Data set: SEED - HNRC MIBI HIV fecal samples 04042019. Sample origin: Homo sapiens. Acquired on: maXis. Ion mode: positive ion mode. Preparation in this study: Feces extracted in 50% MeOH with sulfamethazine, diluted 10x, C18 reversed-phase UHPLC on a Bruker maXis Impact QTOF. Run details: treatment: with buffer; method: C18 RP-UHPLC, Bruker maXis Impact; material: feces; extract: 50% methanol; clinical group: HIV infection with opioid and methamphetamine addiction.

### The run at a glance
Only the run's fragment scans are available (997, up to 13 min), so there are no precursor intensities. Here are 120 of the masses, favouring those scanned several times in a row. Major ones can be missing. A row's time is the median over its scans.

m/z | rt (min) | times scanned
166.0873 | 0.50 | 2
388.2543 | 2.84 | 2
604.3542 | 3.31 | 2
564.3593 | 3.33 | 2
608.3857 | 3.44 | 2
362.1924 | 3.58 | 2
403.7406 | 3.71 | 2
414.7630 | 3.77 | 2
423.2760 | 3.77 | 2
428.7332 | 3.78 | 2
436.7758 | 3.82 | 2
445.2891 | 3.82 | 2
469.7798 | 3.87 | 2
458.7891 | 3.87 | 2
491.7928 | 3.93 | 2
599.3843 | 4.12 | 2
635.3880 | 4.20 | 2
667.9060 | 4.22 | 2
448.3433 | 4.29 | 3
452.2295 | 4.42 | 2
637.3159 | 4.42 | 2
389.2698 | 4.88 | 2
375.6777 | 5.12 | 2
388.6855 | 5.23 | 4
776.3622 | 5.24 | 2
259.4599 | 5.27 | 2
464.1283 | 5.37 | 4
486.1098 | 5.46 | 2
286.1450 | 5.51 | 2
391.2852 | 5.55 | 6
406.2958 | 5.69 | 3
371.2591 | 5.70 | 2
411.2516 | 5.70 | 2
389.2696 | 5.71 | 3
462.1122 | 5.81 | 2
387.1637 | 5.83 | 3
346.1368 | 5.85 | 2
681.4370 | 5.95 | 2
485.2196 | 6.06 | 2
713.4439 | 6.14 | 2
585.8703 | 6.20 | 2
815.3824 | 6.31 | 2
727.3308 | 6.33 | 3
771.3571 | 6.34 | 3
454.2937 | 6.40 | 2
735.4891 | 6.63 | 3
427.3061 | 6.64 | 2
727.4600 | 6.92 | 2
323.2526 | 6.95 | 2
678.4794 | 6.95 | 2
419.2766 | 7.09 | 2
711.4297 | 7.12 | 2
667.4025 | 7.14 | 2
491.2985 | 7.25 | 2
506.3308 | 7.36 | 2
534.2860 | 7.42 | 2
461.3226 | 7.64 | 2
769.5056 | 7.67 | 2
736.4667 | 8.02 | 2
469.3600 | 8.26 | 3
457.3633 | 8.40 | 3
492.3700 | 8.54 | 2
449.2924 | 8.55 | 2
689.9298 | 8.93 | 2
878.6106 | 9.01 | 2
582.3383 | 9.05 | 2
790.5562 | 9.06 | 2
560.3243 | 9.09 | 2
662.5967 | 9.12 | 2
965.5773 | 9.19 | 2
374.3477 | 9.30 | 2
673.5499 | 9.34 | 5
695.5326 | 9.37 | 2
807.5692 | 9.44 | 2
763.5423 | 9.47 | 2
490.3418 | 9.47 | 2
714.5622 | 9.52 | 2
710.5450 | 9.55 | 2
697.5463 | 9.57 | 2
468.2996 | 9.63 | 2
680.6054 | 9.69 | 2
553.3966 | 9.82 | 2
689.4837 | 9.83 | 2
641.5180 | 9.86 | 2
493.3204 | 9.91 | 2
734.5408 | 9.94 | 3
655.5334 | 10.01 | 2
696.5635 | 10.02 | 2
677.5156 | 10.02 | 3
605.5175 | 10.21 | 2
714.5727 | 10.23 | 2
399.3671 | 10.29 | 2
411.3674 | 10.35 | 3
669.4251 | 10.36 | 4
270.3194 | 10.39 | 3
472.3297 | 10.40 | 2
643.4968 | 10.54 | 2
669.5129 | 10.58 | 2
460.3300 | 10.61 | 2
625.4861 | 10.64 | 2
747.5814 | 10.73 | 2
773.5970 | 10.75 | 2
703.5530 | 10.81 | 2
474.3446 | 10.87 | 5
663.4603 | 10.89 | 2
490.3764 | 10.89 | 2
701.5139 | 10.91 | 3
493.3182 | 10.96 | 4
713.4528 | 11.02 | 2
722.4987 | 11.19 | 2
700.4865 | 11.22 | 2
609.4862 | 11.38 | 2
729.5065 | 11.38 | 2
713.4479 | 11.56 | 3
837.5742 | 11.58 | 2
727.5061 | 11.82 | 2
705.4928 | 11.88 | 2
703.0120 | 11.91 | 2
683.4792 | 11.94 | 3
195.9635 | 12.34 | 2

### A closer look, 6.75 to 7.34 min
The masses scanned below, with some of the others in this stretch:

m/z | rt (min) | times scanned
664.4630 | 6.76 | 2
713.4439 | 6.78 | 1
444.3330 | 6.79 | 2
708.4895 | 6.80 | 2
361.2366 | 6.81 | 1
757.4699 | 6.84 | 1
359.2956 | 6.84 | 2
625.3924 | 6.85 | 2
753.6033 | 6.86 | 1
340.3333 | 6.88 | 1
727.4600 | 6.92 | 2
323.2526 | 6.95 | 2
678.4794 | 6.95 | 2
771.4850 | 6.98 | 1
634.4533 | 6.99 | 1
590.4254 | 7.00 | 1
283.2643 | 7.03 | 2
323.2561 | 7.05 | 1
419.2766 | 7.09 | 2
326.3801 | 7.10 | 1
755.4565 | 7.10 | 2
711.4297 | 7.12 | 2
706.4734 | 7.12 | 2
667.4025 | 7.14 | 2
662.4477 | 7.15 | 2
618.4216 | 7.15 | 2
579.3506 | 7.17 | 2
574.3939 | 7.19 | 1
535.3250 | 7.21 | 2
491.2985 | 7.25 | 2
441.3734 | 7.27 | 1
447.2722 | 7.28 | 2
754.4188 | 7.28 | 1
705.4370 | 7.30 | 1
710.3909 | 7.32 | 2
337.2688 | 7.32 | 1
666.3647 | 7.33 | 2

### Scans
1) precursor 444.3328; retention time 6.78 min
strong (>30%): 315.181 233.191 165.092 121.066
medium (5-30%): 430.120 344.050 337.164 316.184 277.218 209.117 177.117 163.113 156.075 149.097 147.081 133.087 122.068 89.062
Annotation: [M+NH4]+ of C24H42O6; best candidate, uncertain: CC(C)(C)CC(C)(C)c1ccc(OCCOCCOCCOCCOCCO)cc1. Estimated probability 0.66.
Structure candidates for C24H42O6 [M+NH4]+, most likely first: 0.66 CC(C)(C)CC(C)(C)c1ccc(OCCOCCOCCOCCOCCO)cc1 | 0.04 CCCCCC(C)(C)c1ccc(OCCOCCOCCOCCOCCO)cc1 | 0.30 something else
Peaks: 315.181 C16H27O6+ | 233.191 C16H25O+ | 165.092 C10H13O2+ | 163.113 C11H15O+ | 149.097 C10H13O+ | 147.081 C10H11O+ | 121.066 C8H9O+

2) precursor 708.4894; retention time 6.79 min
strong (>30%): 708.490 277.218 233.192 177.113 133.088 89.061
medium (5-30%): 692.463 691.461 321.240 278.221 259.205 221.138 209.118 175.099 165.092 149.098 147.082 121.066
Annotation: [M+NH4]+ of C36H66O12; best candidate, uncertain: Octoxynol-11, CC(C)(C)CC(C)(C)c1ccc(OCCOCCOCCOCCOCCOCCOCCOCCOCCOCCOCCO)cc1. Estimated probability 0.55.
Structure candidates for C36H66O12 [M+NH4]+, most likely first: 0.55 Octoxynol-11, CC(C)(C)CC(C)(C)c1ccc(OCCOCCOCCOCCOCCOCCOCCOCCOCCOCCOCCO)cc1 | 0.08 CCCCCCCCc1ccc(OCCOCCOCCOCCOCCOCCOCCOCCOCCOCCOCCO)cc1 | 0.37 something else
Peaks: 708.490 C36H70NO12+ precursor | 277.218 C18H29O2+ | 233.192 C16H25O+ | 209.118 C12H17O3+ | 177.113 C8H17O4+ | 165.092 C10H13O2+ | 149.098 C10H13O+ | 147.082 C10H11O+ | 133.088 C6H13O3+ | 121.066 C8H9O+ | 89.061 C4H9O2+

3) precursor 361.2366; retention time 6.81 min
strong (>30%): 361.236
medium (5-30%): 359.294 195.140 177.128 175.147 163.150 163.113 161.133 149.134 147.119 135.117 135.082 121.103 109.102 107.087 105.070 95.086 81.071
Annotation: Ion C20H34NaO4+, likely [M+Na]+ of C20H34O4; structure open. Estimated probability 0.81.
Structure candidates for C20H34O4 [M+Na]+, most likely first: 0.13 aphidicolin, CC1(CO)C(O)CCC2(C)C1CCC1CC3CC12CCC3(O)CO | 0.06 Kirenol, CC1(C(O)CO)C=C2CCC3C(C)(CO)CC(O)CC3(C)C2CC1 | 0.81 something else
Peaks: 361.236 C20H34NaO4+ precursor | 195.140 C12H19O2+ | 177.128 C12H17O+ | 163.150 C12H19+ | 163.113 C11H15O+ | 161.133 C12H17+ | 149.134 C11H17+ | 147.119 C11H15+ | 135.117 C10H15+ | 135.082 C9H11O+ | 121.103 C9H13+ | 109.102 C8H13+ | 107.087 C8H11+ | 105.070 C8H9+ | 95.086 C7H11+ | 81.071 C6H9+

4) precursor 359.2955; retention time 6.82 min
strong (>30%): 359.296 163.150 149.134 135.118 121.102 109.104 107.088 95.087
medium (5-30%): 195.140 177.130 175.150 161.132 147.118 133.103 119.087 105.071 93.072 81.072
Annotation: [M+H-H2O]+ of C24H40O3; best candidate, uncertain: Lithocholic acid, CC(CCC(=O)O)C1CCC2C3CCC4CC(O)CCC4(C)C3CCC12C. Estimated probability 0.60.
Structure candidates for C24H40O3 [M+H-H2O]+, most likely first: 0.60 Lithocholic acid, CC(CCC(=O)O)C1CCC2C3CCC4CC(O)CCC4(C)C3CCC12C | 0.04 CC(CCC(=O)O)C1CCC2C3CCC4CCCC(O)C4(C)C3CCC12C | 0.03 7alpha-Hydroxy-5beta-cholan-24-oic Acid, CC(CCC(=O)O)C1CCC2C3C(O)CC4CCCCC4(C)C3CCC12C | 0.33 something else
Peaks: 359.296 C24H39O2+ precursor | 195.140 C12H19O2+ | 177.130 C12H17O+ | 175.150 C13H19+ | 163.150 C12H19+ | 149.134 C11H17+ | 147.118 C11H15+ | 135.118 C10H15+ | 133.103 C10H13+ | 121.102 C9H13+ | 119.087 C9H11+ | 105.071 C8H9+ | 95.087 C7H11+

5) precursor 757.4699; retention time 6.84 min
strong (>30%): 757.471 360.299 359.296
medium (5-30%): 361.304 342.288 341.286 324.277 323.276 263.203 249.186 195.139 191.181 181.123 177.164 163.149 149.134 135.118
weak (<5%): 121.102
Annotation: By mass alone: 163.149 C12H19+, 149.134 C11H17+, 135.118 C10H15+, 121.102 C9H13+. Formula: undetermined. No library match.

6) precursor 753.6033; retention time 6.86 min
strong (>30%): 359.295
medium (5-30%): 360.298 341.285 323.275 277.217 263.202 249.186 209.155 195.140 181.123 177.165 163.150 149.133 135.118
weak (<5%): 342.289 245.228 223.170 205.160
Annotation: Comes out with scan 4, and together they fit one molecule, C24H40O3, as [M+H-H2O]+ there and [2M+H]+ here. The ion is then C48H81O6+.
Peaks: 359.295 C24H39O2+ | 341.285 C24H37O+ | 323.275 C24H35+ | 277.217 C18H29O2+ | 263.202 C17H27O2+ | 249.186 C16H25O2+ | 245.228 C18H29+ | 223.170 C14H23O2+ | 209.155 C13H21O2+ | 205.160 C14H21O+ | 195.140 C12H19O2+ | 181.123 C11H17O2+ | 177.165 C13H21+ | 163.150 C12H19+ | 149.133 C11H17+ | 135.118 C10H15+

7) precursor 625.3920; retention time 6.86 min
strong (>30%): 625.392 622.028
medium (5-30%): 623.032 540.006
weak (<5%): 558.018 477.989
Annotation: Ion formula probably C32H58NaO10+. This ion alone may not settle the call. Much of the strong signal is not assigned to this ion.

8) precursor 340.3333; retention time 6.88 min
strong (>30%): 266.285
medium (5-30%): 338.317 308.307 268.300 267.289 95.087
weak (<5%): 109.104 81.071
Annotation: Formula candidates: C20H42N3O+, score 0.40. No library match.

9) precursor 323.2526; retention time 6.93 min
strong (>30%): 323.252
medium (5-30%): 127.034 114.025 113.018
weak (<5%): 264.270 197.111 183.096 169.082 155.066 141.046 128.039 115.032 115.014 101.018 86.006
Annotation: Formula candidates: C19H35N2S+, score 0.47. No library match.

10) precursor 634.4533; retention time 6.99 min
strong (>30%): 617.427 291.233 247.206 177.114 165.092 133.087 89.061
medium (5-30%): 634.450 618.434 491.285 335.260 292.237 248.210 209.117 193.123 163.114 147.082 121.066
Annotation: [M+NH4]+ of C33H60O10; best candidate, uncertain: Nonoxynol-9, CCCCCCCCCc1ccc(OCCOCCOCCOCCOCCOCCOCCOCCOCCO)cc1. Estimated probability 0.54.
Structure candidates for C33H60O10 [M+NH4]+, most likely first: 0.54 Nonoxynol-9, CCCCCCCCCc1ccc(OCCOCCOCCOCCOCCOCCOCCOCCOCCO)cc1 | 0.07 CCC(C)CCC(CC)c1ccc(OCCOCCOCCOCCOCCOCCOCCOCCOCCO)cc1 | 0.06 CCC(C)CC(C)(CC)c1ccc(OCCOCCOCCOCCOCCOCCOCCOCCOCCO)cc1 | 0.05 CCCCCCC(C)(C)c1ccc(OCCOCCOCCOCCOCCOCCOCCOCCOCCO)cc1 | 0.28 something else
Peaks: 634.450 C33H64NO10+ precursor | 335.260 C21H35O3+ | 291.233 C19H31O2+ | 193.123 C12H17O2+ | 177.114 C8H17O4+ | 165.092 C10H13O2+ | 163.114 C11H15O+ | 147.082 C10H11O+ | 133.087 C6H13O3+ | 121.066 C8H9O+

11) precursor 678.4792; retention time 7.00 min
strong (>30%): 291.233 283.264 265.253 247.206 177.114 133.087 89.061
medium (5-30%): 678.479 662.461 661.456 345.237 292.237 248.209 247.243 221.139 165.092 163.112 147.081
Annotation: Tentatively CCCCCCCCCc1ccc(OCCOCCOCCOCCOCCOCCOCCOCCOCCOCCO)cc1 or a related isomer (C35H64O11, [M+NH4]+). Estimated probability 0.50.
Structure candidates for C35H64O11 [M+NH4]+, most likely first: 0.27 CCCCCCCCCc1ccc(OCCOCCOCCOCCOCCOCCOCCOCCOCCOCCO)cc1 | 0.16 CCCCCCC(C)(C)c1ccc(OCCOCCOCCOCCOCCOCCOCCOCCOCCOCCO)cc1 | 0.04 CC(C)CC(C)CC(C)c1ccc(OCCOCCOCCOCCOCCOCCOCCOCCOCCOCCO)cc1 | 0.53 something else
Peaks: 678.479 C35H68NO11+ precursor | 661.456 C35H65O11+ loss of NH3 | 291.233 C19H31O2+ | 283.264 C18H35O2+ | 265.253 C18H33O+ | 247.243 C18H31+ | 221.139 C10H21O5+ | 177.114 C8H17O4+ | 165.092 C10H13O2+ | 163.112 C11H15O+ | 147.081 C10H11O+ | 133.087 C6H13O3+ | 89.061 C4H9O2+

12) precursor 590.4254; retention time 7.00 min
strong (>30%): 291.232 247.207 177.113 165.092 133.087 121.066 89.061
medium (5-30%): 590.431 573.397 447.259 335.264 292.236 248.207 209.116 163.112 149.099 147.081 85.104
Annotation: Tentatively CCCCCCCCCc1ccc(OCCOCCOCCOCCOCCOCCOCCOCCO)cc1 or a related isomer (C31H56O9, [M+NH4]+). Estimated probability 0.52.
Structure candidates for C31H56O9 [M+NH4]+, most likely first: 0.19 CCCCCCC(C)(C)c1ccc(OCCOCCOCCOCCOCCOCCOCCOCCO)cc1 | 0.19 CCCCCCCCCc1ccc(OCCOCCOCCOCCOCCOCCOCCOCCO)cc1 | 0.62 something else
Peaks: 590.431 C31H60NO9+ precursor | 291.232 C19H31O2+ | 247.207 C17H27O+ | 165.092 C10H13O2+ | 163.112 C11H15O+ | 147.081 C10H11O+ | 121.066 C8H9O+

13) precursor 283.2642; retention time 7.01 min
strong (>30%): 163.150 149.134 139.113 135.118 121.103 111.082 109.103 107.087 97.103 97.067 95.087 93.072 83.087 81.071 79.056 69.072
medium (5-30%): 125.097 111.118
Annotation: Ion C18H35O2+, likely [M+H]+ of C18H34O2; structure open. Estimated probability 0.86.
Peaks: 149.134 C11H17+ | 139.113 C9H15O+ | 135.118 C10H15+ | 125.097 C8H13O+ | 121.103 C9H13+ | 111.118 C8H15+ | 111.082 C7H11O+ | 109.103 C8H13+ | 107.087 C8H11+ | 97.103 C7H13+ | 97.067 C6H9O+ | 95.087 C7H11+ | 83.087 C6H11+ | 81.071 C6H9+

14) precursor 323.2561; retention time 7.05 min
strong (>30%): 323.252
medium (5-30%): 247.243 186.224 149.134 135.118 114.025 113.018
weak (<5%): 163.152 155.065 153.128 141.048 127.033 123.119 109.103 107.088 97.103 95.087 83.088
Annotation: By mass alone: 109.103 C8H13+, 97.103 C7H13+, 95.087 C7H11+. Formula: undetermined. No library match.

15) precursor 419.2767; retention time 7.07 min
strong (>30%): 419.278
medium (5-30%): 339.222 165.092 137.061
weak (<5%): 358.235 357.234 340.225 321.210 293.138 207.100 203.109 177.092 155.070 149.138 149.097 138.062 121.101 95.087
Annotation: Ion formula probably C23H40NaO5+. This ion alone may not settle the call. Estimated probability 0.61.
Peaks: 419.278 C23H40NaO5+ precursor | 321.210 C19H29O4+ | 293.138 C14H22NaO5+ | 207.100 C10H16NaO3+ | 203.109 C13H15O2+ | 177.092 C11H13O2+ | 165.092 C10H13O2+ | 155.070 C6H12NaO3+ | 149.097 C10H13O+ | 137.061 C8H9O2+ | 121.101 C9H13+ | 95.087 C7H11+

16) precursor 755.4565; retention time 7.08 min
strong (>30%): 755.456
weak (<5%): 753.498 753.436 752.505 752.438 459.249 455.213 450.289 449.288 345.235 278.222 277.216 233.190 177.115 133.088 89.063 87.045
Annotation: Ion formula probably C38H68NaO13+. This ion alone may not settle the call.

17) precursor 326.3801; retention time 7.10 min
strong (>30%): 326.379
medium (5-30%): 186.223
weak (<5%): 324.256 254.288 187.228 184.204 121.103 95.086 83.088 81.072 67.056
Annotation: Formula candidates: C22H48N+, score 0.13. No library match.

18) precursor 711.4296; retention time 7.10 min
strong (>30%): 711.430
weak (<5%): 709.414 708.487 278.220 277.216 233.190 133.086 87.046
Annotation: The ion is C36H64NaO12+. This ion alone may not settle the call.

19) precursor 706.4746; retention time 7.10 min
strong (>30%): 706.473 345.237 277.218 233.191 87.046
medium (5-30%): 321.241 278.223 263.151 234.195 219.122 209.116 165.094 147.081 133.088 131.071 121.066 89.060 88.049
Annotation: By mass alone: 121.066 C8H9O+, 89.060 C4H9O2+. Formula: undetermined. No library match.

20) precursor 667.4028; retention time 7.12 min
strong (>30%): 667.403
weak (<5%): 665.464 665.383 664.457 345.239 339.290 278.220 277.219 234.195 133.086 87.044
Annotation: The ion is C34H60NaO11+. This ion alone may not settle the call.

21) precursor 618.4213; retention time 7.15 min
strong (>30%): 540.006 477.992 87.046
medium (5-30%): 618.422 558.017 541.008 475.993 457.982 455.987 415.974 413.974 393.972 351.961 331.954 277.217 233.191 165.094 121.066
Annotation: The ion is C32H60NO10+. Much of the strong signal is not assigned to this ion.

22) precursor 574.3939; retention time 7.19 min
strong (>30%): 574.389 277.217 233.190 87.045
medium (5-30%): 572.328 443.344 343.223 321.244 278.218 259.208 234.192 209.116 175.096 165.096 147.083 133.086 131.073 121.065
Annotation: Ion C30H56NO9+, likely [M+NH4]+ of C30H52O9; structure open. Estimated probability 0.96.
Structure candidates for C30H52O9 [M+NH4]+, most likely first: 0.18 CC(=O)OCCOCCOCCOCCOCCOCCOCCOc1ccc(C(C)(C)CC(C)(C)C)cc1 (in silico) | 0.17 CCCCCCCCc1ccc(OCCOCCOCCOCCOCCOCCOCCOC(C)=O)cc1 | 0.04 CCCCCCCCc1ccc(OCCOCCOCCOCCOCCOCCOCCOCC=O)cc1 | 0.61 something else
Peaks: 443.344 C28H45NO3+• | 321.244 C20H33O3+ | 277.217 C18H29O2+ | 259.208 C18H27O+ | 233.190 C16H25O+ | 133.086 C6H13O3+ | 121.065 C8H9O+ | 87.045 C4H7O2+

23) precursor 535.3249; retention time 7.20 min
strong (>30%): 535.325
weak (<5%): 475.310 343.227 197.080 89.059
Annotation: Ion formula probably C28H48NaO8+. A better scan would help confirm this. Estimated probability 0.70.
Peaks: 535.325 C28H48NaO8+ precursor | 475.310 C28H43O6+ | 343.227 C20H32NaO3+ | 197.080 C8H14NaO4+

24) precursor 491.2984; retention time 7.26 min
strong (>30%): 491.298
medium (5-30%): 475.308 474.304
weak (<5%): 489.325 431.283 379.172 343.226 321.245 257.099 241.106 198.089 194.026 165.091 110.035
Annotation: Ion formula probably C26H44NaO7+. A better scan would help confirm this.

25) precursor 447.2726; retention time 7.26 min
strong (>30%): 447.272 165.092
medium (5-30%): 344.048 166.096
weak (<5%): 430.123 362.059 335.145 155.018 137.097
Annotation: Ion formula probably C24H40NaO6+. A better scan would help confirm this. Estimated probability 0.89.
Peaks: 447.272 C24H40NaO6+ precursor | 165.092 C10H13O2+ | 137.097 C9H13O+

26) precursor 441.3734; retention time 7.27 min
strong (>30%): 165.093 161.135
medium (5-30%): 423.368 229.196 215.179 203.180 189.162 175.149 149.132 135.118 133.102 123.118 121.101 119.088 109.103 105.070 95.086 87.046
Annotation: [M+H]+ of C30H48O2; best candidate, uncertain: Soyaspongenol C, CC1(C)C=CC2(C)CCC3(C)C(=CCC4C5(C)CCC(O)C(C)(CO)C5CCC43C)C2C1. Estimated probability 0.55.
Structure candidates for C30H48O2 [M+H]+, most likely first: 0.55 Soyaspongenol C, CC1(C)C=CC2(C)CCC3(C)C(=CCC4C5(C)CCC(O)C(C)(CO)C5CCC43C)C2C1 | 0.14 allobetulone, CC1(C)CCC23CCC4(C)C(CCC5C6(C)CCC(=O)C(C)(C)C6CCC54C)C2C1OC3 | 0.07 betulone, C=C(C)C1CCC2(CO)CCC3(C)C(CCC4C5(C)CCC(=O)C(C)(C)C5CCC43C)C12 | 0.04 Mupinensisone, CC1(CO)CCC2(C)CCC3(C)C(=CCC4C5(C)CCC(=O)C(C)(C)C5CCC43C)C2C1 | 0.03 22-Hydoxy-2-hopen-1-one, CC(C)(O)C1CCC2(C)C1CCC1(C)C2CCC2C3(C)C(=O)C=CC(C)(C)C3CCC21C | 0.17 something else
Peaks: 423.368 C30H47O+ loss of H2O | 229.196 C17H25+ | 175.149 C13H19+ | 165.093 C10H13O2+ | 161.135 C12H17+ | 135.118 C10H15+ | 133.102 C10H13+ | 123.118 C9H15+ | 105.070 C8H9+ | 95.086 C7H11+

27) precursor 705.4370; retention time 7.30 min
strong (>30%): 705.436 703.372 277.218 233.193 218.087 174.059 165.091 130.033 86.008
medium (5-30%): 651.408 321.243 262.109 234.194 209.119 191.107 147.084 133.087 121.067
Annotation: Neutral losses: 3 H2O to 651.408. By mass alone: 133.087 C6H13O3+. Formula: undetermined. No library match.

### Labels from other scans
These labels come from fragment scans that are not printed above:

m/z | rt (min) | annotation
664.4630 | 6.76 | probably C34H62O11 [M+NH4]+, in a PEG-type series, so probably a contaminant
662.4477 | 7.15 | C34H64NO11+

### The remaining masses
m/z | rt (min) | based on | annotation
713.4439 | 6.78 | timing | probably [M+Na]+ of the molecule that gives 708.4895 (tentatively Octoxynol-11), usually a lab contaminant
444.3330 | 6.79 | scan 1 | tentatively CC(C)(C)CC(C)(C)c1ccc(OCCOCCOCCOCCOCCO)cc1, C24H42O6 [M+NH4]+, usually a lab contaminant
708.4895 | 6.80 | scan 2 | tentatively Octoxynol-11, C36H66O12 [M+NH4]+, usually a lab contaminant
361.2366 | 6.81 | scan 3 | probably C20H34O4 [M+Na]+
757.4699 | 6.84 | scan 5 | unassigned
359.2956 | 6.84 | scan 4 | tentatively Lithocholic acid, C24H40O3 [M+H-H2O]+
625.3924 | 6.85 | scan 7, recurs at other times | tentatively C32H58NaO10+ (the spectrum may be mixed) (perhaps background, or a peak's tail)
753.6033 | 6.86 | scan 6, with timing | probably [2M+H]+ of the molecule that gives 359.2956 (tentatively Lithocholic acid)
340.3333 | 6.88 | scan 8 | unassigned
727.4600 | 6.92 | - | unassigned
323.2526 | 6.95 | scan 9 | unassigned
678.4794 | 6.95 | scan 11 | tentatively CCCCCCCCCc1ccc(OCCOCCOCCOCCOCCOCCOCCOCCOCCOCCO)cc1 or an isomer, C35H64O11 [M+NH4]+, usually a lab contaminant
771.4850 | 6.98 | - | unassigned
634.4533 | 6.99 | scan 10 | tentatively Nonoxynol-9, C33H60O10 [M+NH4]+, usually a lab contaminant
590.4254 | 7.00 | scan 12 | tentatively CCCCCCCCCc1ccc(OCCOCCOCCOCCOCCOCCOCCOCCO)cc1 or an isomer, C31H56O9 [M+NH4]+, usually a lab contaminant
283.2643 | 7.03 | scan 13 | probably C18H34O2 [M+H]+
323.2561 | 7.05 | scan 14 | unassigned
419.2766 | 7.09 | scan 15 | tentatively C23H40NaO5+
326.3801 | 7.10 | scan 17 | unassigned
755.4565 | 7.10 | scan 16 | tentatively C38H68NaO13+
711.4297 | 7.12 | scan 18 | probably C36H64NaO12+
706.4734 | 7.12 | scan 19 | unassigned
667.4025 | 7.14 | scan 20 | probably C34H60NaO11+
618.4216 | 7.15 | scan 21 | probably C32H60NO10+ (the spectrum may be mixed)
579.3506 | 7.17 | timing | probably [M+Na]+ of the molecule that gives 574.3939 (C30H52O9)
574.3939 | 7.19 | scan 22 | probably C30H52O9 [M+NH4]+
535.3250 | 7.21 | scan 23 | tentatively C28H48NaO8+
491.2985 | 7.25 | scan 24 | tentatively C26H44NaO7+
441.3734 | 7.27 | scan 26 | tentatively Soyaspongenol C, C30H48O2 [M+H]+
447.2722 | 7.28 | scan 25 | tentatively C24H40NaO6+
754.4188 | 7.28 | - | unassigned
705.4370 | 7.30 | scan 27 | unassigned
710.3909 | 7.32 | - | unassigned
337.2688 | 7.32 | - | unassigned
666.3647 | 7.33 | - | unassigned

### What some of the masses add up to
- At 6.80 min, 2 masses probably come from one molecule, tentatively Octoxynol-11 (C36H66O12), usually a lab contaminant: 708.4895 [M+NH4]+ and 713.4439 [M+Na]+.
- At 6.84 min, 2 masses probably come from one molecule, tentatively Lithocholic acid (C24H40O3): 359.2956 [M+H-H2O]+ and 753.6033 [2M+H]+.
- At 7.19 min, 2 masses probably come from one molecule, C30H52O9: 574.3939 [M+NH4]+ and 579.3506 [M+Na]+.